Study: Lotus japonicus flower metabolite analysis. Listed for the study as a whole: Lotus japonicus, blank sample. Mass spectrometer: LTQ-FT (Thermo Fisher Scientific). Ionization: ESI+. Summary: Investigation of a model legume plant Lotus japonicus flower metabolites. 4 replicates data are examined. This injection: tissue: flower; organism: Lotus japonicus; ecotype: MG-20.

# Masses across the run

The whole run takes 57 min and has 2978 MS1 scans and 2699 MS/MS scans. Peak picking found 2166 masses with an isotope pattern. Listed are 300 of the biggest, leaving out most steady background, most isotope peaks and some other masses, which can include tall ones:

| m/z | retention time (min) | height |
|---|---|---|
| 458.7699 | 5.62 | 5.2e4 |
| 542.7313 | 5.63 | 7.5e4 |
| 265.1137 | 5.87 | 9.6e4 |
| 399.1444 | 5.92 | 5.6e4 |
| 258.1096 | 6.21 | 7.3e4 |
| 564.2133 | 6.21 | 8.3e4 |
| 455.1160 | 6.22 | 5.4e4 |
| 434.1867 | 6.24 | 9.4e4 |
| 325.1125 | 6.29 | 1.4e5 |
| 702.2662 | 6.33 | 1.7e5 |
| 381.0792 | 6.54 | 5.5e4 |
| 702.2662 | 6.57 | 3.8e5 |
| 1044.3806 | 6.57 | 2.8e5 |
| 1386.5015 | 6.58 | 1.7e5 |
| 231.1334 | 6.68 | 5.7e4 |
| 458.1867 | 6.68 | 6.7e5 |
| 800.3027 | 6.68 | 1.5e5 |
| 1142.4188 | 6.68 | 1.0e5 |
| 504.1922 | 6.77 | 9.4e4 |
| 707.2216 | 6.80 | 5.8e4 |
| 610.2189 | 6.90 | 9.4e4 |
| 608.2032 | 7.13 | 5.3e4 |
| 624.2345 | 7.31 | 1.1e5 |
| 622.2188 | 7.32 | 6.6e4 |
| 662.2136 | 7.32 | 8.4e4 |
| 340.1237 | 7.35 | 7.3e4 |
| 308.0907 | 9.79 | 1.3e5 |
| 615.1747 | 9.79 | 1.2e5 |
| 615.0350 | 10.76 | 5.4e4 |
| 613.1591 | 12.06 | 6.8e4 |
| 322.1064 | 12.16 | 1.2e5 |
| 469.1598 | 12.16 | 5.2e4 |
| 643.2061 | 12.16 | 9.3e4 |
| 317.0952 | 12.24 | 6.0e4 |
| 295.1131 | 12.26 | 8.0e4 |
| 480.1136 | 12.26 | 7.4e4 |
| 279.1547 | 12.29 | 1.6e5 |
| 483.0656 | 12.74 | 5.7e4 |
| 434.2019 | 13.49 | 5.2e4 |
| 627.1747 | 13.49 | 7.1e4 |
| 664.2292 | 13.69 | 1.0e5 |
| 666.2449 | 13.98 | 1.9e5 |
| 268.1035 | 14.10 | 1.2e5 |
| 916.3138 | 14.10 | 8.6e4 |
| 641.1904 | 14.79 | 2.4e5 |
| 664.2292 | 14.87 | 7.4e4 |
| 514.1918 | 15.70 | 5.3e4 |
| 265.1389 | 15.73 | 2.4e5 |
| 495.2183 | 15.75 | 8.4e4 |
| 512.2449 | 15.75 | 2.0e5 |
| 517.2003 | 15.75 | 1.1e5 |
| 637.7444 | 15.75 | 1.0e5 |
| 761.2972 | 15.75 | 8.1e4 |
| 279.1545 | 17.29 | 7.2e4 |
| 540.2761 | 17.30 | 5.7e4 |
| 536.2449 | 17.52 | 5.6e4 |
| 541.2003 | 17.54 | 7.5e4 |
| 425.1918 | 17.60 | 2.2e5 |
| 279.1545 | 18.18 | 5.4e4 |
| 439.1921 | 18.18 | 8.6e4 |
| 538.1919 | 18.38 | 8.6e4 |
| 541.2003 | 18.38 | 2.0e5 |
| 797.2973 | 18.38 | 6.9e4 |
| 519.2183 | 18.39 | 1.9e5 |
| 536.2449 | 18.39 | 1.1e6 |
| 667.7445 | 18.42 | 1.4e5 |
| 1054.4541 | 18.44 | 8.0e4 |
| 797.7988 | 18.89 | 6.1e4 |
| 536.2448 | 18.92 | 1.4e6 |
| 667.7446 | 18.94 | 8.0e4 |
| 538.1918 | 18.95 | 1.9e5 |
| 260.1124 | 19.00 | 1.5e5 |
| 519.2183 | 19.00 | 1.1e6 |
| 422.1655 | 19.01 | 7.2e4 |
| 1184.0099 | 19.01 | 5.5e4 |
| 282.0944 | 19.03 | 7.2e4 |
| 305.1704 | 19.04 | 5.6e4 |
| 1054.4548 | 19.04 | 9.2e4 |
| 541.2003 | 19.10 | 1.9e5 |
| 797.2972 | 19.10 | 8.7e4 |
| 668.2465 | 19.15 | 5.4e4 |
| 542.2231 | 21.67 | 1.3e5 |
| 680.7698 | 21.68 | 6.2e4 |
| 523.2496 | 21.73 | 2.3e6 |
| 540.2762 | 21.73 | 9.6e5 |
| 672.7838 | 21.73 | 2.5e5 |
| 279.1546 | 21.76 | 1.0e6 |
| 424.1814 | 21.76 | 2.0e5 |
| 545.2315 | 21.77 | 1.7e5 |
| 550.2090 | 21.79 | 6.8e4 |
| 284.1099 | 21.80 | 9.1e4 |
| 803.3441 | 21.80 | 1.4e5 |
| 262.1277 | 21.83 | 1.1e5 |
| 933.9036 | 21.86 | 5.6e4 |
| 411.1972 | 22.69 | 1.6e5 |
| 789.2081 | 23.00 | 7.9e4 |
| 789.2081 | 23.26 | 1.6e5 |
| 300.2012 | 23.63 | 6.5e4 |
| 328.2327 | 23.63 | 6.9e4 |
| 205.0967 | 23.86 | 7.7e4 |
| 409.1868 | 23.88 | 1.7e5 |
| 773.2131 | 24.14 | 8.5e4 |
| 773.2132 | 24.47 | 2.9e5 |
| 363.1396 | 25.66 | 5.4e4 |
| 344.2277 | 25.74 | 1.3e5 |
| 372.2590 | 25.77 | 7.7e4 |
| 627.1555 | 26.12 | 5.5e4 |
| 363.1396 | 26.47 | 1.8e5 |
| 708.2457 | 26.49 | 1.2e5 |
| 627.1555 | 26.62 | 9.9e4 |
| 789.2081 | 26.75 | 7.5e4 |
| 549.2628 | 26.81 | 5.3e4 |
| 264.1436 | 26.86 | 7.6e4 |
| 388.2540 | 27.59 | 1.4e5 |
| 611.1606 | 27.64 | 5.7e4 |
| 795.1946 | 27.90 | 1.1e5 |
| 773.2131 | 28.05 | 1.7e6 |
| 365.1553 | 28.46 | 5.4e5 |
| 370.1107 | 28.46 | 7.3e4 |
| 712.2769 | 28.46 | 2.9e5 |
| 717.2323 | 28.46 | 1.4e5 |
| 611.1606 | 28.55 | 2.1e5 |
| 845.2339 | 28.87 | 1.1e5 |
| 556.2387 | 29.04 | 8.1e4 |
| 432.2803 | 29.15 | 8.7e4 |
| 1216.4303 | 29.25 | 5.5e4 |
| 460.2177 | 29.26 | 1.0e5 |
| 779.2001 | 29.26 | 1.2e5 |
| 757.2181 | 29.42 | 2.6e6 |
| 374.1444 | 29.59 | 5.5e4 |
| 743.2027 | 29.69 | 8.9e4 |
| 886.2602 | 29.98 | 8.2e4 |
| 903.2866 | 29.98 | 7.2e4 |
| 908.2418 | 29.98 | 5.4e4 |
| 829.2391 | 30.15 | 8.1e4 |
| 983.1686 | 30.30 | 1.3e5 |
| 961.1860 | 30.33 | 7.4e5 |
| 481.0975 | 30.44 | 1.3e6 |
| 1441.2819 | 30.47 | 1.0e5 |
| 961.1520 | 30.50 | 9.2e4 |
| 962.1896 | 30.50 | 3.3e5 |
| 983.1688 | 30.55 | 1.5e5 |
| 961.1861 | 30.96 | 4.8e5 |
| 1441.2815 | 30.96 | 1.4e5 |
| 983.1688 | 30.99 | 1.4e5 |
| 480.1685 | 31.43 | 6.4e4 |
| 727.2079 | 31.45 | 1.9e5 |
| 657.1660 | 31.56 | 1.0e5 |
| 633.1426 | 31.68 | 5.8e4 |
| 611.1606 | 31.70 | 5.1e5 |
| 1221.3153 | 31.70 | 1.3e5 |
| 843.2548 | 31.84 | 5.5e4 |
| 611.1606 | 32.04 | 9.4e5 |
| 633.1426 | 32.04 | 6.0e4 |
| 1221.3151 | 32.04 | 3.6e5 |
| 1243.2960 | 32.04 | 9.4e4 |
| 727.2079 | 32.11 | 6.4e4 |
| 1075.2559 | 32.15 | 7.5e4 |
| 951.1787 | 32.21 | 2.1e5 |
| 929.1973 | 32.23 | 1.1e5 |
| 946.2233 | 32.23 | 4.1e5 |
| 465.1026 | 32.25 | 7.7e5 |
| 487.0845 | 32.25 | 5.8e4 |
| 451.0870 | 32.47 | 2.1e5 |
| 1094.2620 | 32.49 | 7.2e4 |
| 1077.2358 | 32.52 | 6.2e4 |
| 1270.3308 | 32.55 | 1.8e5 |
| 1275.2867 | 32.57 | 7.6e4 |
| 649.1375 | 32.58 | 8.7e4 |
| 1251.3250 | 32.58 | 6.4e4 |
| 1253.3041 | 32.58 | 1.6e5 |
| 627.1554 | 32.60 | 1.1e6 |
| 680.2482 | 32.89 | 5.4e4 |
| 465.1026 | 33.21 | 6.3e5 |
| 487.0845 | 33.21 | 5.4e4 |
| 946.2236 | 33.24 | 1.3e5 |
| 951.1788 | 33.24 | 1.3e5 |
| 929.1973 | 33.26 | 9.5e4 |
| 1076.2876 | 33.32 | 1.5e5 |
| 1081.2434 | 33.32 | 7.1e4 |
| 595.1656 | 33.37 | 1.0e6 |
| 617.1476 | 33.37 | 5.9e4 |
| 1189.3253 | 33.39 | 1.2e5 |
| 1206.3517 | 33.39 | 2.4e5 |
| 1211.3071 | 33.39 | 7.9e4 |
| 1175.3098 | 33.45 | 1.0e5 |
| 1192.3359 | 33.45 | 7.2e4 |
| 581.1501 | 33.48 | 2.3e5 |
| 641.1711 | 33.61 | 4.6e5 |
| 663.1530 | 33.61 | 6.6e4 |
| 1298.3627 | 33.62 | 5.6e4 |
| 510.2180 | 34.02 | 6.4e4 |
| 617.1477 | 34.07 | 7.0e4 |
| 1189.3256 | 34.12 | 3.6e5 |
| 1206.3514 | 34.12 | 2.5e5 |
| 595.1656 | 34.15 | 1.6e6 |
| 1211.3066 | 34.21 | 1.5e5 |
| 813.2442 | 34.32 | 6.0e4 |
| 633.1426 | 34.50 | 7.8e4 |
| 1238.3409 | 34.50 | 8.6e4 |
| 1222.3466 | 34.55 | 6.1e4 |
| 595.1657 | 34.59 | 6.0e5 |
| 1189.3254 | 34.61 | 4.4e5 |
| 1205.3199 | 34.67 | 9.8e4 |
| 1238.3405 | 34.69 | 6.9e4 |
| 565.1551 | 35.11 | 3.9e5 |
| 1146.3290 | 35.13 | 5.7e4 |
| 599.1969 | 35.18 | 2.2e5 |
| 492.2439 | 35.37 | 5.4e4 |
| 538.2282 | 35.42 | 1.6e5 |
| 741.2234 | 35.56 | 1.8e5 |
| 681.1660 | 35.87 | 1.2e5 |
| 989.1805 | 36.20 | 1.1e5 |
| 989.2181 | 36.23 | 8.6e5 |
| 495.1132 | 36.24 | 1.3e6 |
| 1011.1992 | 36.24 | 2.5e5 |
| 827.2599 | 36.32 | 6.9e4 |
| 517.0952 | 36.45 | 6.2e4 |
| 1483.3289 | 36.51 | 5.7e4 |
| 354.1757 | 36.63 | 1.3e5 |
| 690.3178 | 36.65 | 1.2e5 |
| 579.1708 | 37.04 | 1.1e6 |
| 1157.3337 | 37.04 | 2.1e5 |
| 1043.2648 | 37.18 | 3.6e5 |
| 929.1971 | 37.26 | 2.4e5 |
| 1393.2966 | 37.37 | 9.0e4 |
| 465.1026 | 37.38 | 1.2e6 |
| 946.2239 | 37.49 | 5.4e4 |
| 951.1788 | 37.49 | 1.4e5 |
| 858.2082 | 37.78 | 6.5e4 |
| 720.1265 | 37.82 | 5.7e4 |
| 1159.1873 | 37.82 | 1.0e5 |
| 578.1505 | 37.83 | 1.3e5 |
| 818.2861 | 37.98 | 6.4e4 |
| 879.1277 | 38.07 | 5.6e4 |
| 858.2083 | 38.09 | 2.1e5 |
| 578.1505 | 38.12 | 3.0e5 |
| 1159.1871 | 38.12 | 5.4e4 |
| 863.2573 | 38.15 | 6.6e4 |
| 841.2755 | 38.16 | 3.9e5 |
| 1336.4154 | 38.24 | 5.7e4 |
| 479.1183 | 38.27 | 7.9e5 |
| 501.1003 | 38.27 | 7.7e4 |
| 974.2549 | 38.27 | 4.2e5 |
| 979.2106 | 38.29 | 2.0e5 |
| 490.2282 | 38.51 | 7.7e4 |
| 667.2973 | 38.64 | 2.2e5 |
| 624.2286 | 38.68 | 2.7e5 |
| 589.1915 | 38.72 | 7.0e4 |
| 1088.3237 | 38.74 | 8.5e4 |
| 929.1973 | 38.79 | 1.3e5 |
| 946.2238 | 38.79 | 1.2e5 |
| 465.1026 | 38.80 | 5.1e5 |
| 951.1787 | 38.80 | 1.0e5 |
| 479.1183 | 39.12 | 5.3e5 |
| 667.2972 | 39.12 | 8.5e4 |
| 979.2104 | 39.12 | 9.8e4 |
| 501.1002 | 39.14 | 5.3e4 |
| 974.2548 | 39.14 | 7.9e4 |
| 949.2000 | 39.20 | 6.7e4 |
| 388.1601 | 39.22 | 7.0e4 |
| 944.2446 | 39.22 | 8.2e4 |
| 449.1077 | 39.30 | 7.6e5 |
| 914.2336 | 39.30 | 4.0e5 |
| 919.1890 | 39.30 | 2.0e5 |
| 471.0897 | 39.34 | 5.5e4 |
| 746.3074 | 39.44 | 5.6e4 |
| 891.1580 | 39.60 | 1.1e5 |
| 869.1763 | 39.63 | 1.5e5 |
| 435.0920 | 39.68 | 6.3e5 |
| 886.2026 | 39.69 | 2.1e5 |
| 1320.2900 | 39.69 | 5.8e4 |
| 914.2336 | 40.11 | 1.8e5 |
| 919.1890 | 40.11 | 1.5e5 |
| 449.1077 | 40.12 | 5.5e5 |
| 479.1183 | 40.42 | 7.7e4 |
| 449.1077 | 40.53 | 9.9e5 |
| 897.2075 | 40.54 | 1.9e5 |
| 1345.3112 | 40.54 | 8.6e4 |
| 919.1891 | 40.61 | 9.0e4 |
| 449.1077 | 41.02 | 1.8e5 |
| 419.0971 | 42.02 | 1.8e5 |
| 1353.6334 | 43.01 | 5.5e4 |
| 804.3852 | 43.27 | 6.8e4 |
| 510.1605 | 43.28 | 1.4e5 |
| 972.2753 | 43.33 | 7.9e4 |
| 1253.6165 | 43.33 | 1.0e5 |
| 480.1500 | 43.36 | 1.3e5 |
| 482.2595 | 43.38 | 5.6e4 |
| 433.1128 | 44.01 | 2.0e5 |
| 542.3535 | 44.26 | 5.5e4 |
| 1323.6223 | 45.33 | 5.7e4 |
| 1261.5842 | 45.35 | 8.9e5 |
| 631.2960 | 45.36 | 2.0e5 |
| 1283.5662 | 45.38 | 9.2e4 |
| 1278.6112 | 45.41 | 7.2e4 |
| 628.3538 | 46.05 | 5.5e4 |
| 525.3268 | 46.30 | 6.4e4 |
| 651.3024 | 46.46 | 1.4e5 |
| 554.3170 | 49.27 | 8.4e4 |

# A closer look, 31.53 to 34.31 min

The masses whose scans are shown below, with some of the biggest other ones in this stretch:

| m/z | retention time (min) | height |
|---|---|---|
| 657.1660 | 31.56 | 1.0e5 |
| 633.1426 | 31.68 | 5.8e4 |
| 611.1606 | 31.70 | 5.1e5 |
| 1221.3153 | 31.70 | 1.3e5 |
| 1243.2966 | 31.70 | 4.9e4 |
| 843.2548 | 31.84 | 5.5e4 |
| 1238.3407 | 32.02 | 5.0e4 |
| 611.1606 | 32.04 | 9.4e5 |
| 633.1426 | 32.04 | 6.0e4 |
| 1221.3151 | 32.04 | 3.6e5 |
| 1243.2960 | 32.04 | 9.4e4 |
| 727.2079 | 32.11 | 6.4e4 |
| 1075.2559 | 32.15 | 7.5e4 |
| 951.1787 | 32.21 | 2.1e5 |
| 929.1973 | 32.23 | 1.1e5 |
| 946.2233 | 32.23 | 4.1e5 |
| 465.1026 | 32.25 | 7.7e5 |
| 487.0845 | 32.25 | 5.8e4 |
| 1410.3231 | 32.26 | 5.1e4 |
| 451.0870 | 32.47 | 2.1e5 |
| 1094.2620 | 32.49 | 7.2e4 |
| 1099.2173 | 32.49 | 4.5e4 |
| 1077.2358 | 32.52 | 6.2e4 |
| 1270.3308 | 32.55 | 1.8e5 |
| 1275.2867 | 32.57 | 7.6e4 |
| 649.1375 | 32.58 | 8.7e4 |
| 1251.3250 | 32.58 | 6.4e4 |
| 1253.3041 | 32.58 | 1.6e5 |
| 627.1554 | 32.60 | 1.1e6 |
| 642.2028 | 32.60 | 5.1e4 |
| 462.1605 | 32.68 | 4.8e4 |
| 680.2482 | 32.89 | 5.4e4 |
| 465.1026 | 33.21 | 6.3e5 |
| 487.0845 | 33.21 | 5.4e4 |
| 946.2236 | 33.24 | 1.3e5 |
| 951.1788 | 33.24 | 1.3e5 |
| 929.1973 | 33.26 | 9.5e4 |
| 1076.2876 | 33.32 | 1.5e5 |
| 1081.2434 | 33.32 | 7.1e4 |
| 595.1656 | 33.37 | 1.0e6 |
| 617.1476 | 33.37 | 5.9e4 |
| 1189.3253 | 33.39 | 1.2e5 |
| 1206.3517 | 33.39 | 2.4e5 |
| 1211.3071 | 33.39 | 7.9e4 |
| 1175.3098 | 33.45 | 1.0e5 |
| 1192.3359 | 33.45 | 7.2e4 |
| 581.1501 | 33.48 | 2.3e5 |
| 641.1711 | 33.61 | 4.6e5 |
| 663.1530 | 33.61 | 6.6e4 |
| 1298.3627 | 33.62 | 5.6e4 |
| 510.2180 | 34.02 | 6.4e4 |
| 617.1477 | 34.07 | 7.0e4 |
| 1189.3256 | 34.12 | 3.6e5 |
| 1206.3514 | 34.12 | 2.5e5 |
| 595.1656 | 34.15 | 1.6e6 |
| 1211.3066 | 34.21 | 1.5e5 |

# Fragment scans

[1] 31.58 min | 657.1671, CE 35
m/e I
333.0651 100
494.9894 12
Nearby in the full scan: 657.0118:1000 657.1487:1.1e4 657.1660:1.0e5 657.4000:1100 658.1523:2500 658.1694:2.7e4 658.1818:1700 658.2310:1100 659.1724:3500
Ion formula probably C28H33O18+. (p = 0.51).
Peak formulas, by exact mass: 333.0651 C9H17O13+
Candidates for C28H32O18 [M+H]+, with the chance of each: 15% Patuletin 3-gentiobioside, COc1c(O)cc2oc(-c3ccc(O)c(O)c3)c(OC3OC(COC4OC(CO)C(O)C(O)C4O)C(O)C(O)C3O)c(=O)c2c1O | 85% other

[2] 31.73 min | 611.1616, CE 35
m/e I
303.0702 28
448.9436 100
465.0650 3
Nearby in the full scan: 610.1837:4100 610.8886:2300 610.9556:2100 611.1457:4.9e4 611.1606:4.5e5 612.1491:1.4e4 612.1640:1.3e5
Ion formula probably C27H31O16+. Some main peaks are unassigned, so the spectrum may be mixed.

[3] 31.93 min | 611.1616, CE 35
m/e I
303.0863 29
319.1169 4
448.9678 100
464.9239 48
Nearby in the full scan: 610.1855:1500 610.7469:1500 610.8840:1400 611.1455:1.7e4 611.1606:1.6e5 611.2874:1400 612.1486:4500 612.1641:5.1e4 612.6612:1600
Ion formula probably C27H31O16+. Some main peaks are unassigned, so the spectrum may be mixed.

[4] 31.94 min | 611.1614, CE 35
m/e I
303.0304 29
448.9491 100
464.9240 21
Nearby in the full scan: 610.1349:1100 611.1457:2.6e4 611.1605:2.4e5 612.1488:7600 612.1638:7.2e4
Ion formula probably C27H31O16+. Some main peaks are unassigned, so the spectrum may be mixed.

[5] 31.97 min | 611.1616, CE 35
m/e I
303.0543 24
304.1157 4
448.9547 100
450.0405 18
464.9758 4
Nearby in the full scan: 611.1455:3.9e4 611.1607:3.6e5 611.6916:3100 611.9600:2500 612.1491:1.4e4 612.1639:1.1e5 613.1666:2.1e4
Ion formula probably C27H31O16+. Some main peaks are unassigned, so the spectrum may be mixed.

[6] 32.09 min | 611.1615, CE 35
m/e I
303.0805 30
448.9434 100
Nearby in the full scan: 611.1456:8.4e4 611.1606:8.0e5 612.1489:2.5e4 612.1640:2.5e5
Ion formula probably C27H31O16+. Some main peaks are unassigned, so the spectrum may be mixed.

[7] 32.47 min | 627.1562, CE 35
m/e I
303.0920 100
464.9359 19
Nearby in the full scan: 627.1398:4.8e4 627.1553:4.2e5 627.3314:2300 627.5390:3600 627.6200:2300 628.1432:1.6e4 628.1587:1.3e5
Ion formula probably C27H31O17+. (p = 0.51).
Peak formulas, by exact mass: 303.0920 C9H19O11+

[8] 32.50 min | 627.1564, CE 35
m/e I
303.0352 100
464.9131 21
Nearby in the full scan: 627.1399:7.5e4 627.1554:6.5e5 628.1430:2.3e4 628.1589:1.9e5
Ion formula probably C27H31O17+. (p = 0.52).
Peak formulas, by exact mass: 303.0352 C11H11O10+

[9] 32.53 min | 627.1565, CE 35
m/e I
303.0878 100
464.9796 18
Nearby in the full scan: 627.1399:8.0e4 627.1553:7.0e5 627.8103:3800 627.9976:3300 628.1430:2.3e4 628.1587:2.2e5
Ion formula probably C27H31O17+. (p = 0.52).
Peak formulas, by exact mass: 303.0878 C16H15O6+

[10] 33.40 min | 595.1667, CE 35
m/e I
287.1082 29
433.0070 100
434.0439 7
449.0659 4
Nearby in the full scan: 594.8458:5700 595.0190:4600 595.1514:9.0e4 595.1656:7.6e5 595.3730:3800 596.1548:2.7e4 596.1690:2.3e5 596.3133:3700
Ion formula probably C27H31O15+. A better scan would help confirm this. Some main peaks are unassigned, so the spectrum may be mixed.

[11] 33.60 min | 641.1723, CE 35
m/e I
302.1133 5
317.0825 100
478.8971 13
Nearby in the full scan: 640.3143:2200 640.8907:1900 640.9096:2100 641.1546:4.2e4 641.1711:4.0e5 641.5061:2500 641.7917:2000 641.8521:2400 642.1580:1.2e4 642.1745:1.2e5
Ion formula probably C28H33O17+. A better scan would help confirm this. (p = 0.69).
Peak formulas, by exact mass: 317.0825 C20H13O4+

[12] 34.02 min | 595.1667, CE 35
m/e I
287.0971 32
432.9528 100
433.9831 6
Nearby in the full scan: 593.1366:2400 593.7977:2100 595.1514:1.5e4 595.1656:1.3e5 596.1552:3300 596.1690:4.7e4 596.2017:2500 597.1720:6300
Ion formula probably C27H31O15+. A better scan would help confirm this. Some main peaks are unassigned, so the spectrum may be mixed.

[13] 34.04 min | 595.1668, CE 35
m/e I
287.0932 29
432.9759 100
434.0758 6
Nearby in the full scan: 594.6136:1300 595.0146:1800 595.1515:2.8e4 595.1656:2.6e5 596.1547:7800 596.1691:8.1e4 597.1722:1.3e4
Ion formula probably C27H31O15+. A better scan would help confirm this. Some main peaks are unassigned, so the spectrum may be mixed.

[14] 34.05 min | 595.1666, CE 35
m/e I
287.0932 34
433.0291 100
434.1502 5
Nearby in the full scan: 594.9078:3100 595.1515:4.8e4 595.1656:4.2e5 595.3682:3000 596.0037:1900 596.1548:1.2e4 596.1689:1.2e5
Ion formula probably C27H31O15+. (p = 0.82). Class: Flavonoids. A better scan would help confirm this.
Peak formulas, by exact mass: 433.0291 C15H13O15+ (loss of C12H18) | 287.0932 C16H15O5+

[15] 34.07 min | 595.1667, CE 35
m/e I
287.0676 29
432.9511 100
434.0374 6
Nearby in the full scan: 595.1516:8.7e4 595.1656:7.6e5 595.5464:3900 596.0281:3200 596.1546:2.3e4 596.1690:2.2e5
Ion formula probably C27H31O15+. A better scan would help confirm this. Some main peaks are unassigned, so the spectrum may be mixed.

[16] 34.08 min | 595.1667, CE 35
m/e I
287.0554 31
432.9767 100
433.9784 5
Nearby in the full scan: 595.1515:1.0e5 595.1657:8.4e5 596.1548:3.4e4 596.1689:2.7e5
Ion formula probably C27H31O15+. Some main peaks are unassigned, so the spectrum may be mixed.

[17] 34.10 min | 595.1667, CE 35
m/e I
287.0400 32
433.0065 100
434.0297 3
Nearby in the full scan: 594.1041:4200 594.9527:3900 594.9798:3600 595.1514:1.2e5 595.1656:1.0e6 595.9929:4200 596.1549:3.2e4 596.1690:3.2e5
Ion formula probably C27H31O15+. A better scan would help confirm this. Some main peaks are unassigned, so the spectrum may be mixed.

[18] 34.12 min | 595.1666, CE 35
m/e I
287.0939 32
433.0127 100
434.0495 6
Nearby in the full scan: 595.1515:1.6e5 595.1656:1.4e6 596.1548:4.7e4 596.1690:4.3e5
Ion formula probably C27H31O15+. A better scan would help confirm this. Some main peaks are unassigned, so the spectrum may be mixed.

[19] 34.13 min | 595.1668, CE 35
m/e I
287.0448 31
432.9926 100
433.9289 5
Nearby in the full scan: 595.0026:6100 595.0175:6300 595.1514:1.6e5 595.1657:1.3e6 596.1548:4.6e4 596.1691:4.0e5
Ion formula probably C27H31O15+. A better scan would help confirm this. Some main peaks are unassigned, so the spectrum may be mixed.

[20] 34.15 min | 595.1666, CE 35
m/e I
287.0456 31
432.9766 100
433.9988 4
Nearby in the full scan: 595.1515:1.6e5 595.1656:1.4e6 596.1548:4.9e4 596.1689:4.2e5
Ion formula probably C27H31O15+. A better scan would help confirm this. Some main peaks are unassigned, so the spectrum may be mixed.

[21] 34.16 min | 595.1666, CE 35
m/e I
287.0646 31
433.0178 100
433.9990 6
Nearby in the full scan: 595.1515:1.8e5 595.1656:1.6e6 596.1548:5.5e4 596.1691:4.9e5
Ion formula probably C27H31O15+. A better scan would help confirm this. Some main peaks are unassigned, so the spectrum may be mixed.

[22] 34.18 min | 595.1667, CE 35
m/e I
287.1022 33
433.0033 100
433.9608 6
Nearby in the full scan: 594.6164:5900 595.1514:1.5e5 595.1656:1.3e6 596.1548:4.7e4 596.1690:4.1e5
Ion formula probably C27H31O15+. A better scan would help confirm this. Some main peaks are unassigned, so the spectrum may be mixed.

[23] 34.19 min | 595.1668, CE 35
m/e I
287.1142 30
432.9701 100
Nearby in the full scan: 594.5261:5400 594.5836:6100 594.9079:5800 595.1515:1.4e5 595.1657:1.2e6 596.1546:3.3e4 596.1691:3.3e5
Ion formula probably C27H31O15+. A better scan would help confirm this. Some main peaks are unassigned, so the spectrum may be mixed.

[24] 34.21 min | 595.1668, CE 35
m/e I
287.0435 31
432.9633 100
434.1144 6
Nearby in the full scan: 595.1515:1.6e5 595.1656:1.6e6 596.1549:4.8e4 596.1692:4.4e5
Ion formula probably C27H31O15+. A better scan would help confirm this. Some main peaks are unassigned, so the spectrum may be mixed.

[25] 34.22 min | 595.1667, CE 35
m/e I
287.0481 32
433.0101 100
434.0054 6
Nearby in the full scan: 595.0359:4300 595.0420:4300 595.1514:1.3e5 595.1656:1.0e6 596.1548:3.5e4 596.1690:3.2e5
Ion formula probably C27H31O15+. A better scan would help confirm this. Some main peaks are unassigned, so the spectrum may be mixed.

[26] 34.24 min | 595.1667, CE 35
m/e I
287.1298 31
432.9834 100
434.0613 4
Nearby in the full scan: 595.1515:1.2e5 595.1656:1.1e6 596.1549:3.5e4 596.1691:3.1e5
Ion formula probably C27H31O15+. A better scan would help confirm this. Some main peaks are unassigned, so the spectrum may be mixed.

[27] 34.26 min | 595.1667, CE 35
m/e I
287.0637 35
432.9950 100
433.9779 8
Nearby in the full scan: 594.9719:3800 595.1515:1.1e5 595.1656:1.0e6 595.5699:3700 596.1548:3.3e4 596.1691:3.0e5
Ion formula probably C27H31O15+. A better scan would help confirm this. Some main peaks are unassigned, so the spectrum may be mixed.

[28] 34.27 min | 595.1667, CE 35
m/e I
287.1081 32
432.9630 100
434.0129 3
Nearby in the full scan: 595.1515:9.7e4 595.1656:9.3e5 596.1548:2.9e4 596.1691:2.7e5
Ion formula probably C27H31O15+. A better scan would help confirm this. Some main peaks are unassigned, so the spectrum may be mixed.

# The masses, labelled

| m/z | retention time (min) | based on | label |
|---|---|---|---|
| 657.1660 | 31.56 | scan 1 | tentatively C28H33O18+ |
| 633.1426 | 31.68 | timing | probably [M+Na]+ of the molecule that gives 611.1606 (tentatively C27H30O16) |
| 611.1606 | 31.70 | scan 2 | tentatively C27H31O16+ (the spectrum may be mixed), which with 633.1426, 1221.3153 and 1243.2966 fits [M+H]+ of C27H30O16 |
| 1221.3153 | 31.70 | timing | probably [2M+H]+ of the molecule that gives 611.1606 (tentatively C27H30O16) |
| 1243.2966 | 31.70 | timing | probably [2M+Na]+ of the molecule that gives 611.1606 (tentatively C27H30O16) |
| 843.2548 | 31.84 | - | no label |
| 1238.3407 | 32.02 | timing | probably [2M+NH4]+ of the molecule that gives 611.1606 (tentatively C27H30O16) |
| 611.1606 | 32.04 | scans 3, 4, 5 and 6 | tentatively C27H31O16+ (the spectrum may be mixed), which with 633.1426, 1221.3151, 1243.2960 and 1238.3407 fits [M+H]+ of C27H30O16 |
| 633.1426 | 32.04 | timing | probably [M+Na]+ of the molecule that gives 611.1606 (tentatively C27H30O16) |
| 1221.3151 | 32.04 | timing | probably [2M+H]+ of the molecule that gives 611.1606 (tentatively C27H30O16) |
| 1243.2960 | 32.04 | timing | probably [2M+Na]+ of the molecule that gives 611.1606 (tentatively C27H30O16) |
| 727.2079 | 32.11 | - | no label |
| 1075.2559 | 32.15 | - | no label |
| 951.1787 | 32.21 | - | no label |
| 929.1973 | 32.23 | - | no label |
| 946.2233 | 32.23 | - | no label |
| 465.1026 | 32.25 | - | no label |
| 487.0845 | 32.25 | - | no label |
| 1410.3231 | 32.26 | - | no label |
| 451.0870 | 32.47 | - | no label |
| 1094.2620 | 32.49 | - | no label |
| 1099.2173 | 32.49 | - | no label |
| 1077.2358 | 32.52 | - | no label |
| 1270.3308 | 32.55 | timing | probably [2M+NH4]+ of the molecule that gives 627.1554 (tentatively C27H30O17) |
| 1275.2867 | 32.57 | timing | probably [2M+Na]+ of the molecule that gives 627.1554 (tentatively C27H30O17) |
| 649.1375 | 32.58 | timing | probably [M+Na]+ of the molecule that gives 627.1554 (tentatively C27H30O17) |
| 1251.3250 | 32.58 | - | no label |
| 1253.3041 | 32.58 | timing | probably [2M+H]+ of the molecule that gives 627.1554 (tentatively C27H30O17) |
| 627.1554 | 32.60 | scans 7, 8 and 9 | tentatively C27H31O17+, which with 649.1375, 1253.3041, 1275.2867 and 1270.3308 fits [M+H]+ of C27H30O17 |
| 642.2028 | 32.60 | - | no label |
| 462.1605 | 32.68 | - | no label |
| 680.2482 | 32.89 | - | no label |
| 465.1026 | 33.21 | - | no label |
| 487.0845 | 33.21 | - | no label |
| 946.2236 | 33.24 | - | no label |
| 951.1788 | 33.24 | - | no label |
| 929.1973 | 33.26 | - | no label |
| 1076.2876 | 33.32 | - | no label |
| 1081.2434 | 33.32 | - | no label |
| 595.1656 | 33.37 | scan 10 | tentatively C27H31O15+ (the spectrum may be mixed), which with 617.1476, 1189.3253, 1211.3071 and 1206.3517 fits [M+H]+ of C27H30O15 |
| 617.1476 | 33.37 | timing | probably [M+Na]+ of the molecule that gives 595.1656 (tentatively C27H30O15) |
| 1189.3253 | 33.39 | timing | probably [2M+H]+ of the molecule that gives 595.1656 (tentatively C27H30O15) |
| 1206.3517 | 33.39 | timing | probably [2M+NH4]+ of the molecule that gives 595.1656 (tentatively C27H30O15) |
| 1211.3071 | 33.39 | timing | probably [2M+Na]+ of the molecule that gives 595.1656 (tentatively C27H30O15) |
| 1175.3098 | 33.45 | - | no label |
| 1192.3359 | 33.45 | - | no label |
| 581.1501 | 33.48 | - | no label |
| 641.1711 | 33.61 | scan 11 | tentatively C28H33O17+, which with 663.1530 and 1298.3627 fits [M+H]+ of C28H32O17 |
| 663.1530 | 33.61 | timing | probably [M+Na]+ of the molecule that gives 641.1711 (tentatively C28H32O17) |
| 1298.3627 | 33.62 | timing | probably [2M+NH4]+ of the molecule that gives 641.1711 (tentatively C28H32O17) |
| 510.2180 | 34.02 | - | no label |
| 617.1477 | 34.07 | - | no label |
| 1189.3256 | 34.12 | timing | probably [2M+H]+ of the molecule that gives 595.1656 (tentatively C27H30O15) |
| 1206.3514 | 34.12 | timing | probably [2M+NH4]+ of the molecule that gives 595.1656 (tentatively C27H30O15) |
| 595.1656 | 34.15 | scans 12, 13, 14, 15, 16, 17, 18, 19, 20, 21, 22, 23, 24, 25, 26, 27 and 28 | tentatively C27H31O15+ (the spectrum may be mixed), which with 1189.3256, 1211.3066 and 1206.3514 fits [M+H]+ of C27H30O15 |
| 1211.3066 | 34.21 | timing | probably [2M+Na]+ of the molecule that gives 595.1656 (tentatively C27H30O15) |

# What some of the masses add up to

- At 31.70 min, 4 masses probably come from one molecule, C27H30O16: 611.1606 [M+H]+, 633.1426 [M+Na]+, 1221.3153 [2M+H]+ and 1243.2966 [2M+Na]+.
- At 32.04 min, 5 masses probably come from one molecule, C27H30O16: 611.1606 [M+H]+, 633.1426 [M+Na]+, 1221.3151 [2M+H]+, 1243.2960 [2M+Na]+ and 1238.3407 [2M+NH4]+.
- At 32.60 min, 5 masses probably come from one molecule, C27H30O17: 627.1554 [M+H]+, 649.1375 [M+Na]+, 1253.3041 [2M+H]+, 1275.2867 [2M+Na]+ and 1270.3308 [2M+NH4]+.
- At 33.37 min, 5 masses probably come from one molecule, C27H30O15: 595.1656 [M+H]+, 617.1476 [M+Na]+, 1189.3253 [2M+H]+, 1211.3071 [2M+Na]+ and 1206.3517 [2M+NH4]+.
- At 33.61 min, 3 masses probably come from one molecule, C28H32O17: 641.1711 [M+H]+, 663.1530 [M+Na]+ and 1298.3627 [2M+NH4]+.
- At 34.15 min, 4 masses probably come from one molecule, C27H30O15: 595.1656 [M+H]+, 1189.3256 [2M+H]+, 1211.3066 [2M+Na]+ and 1206.3514 [2M+NH4]+.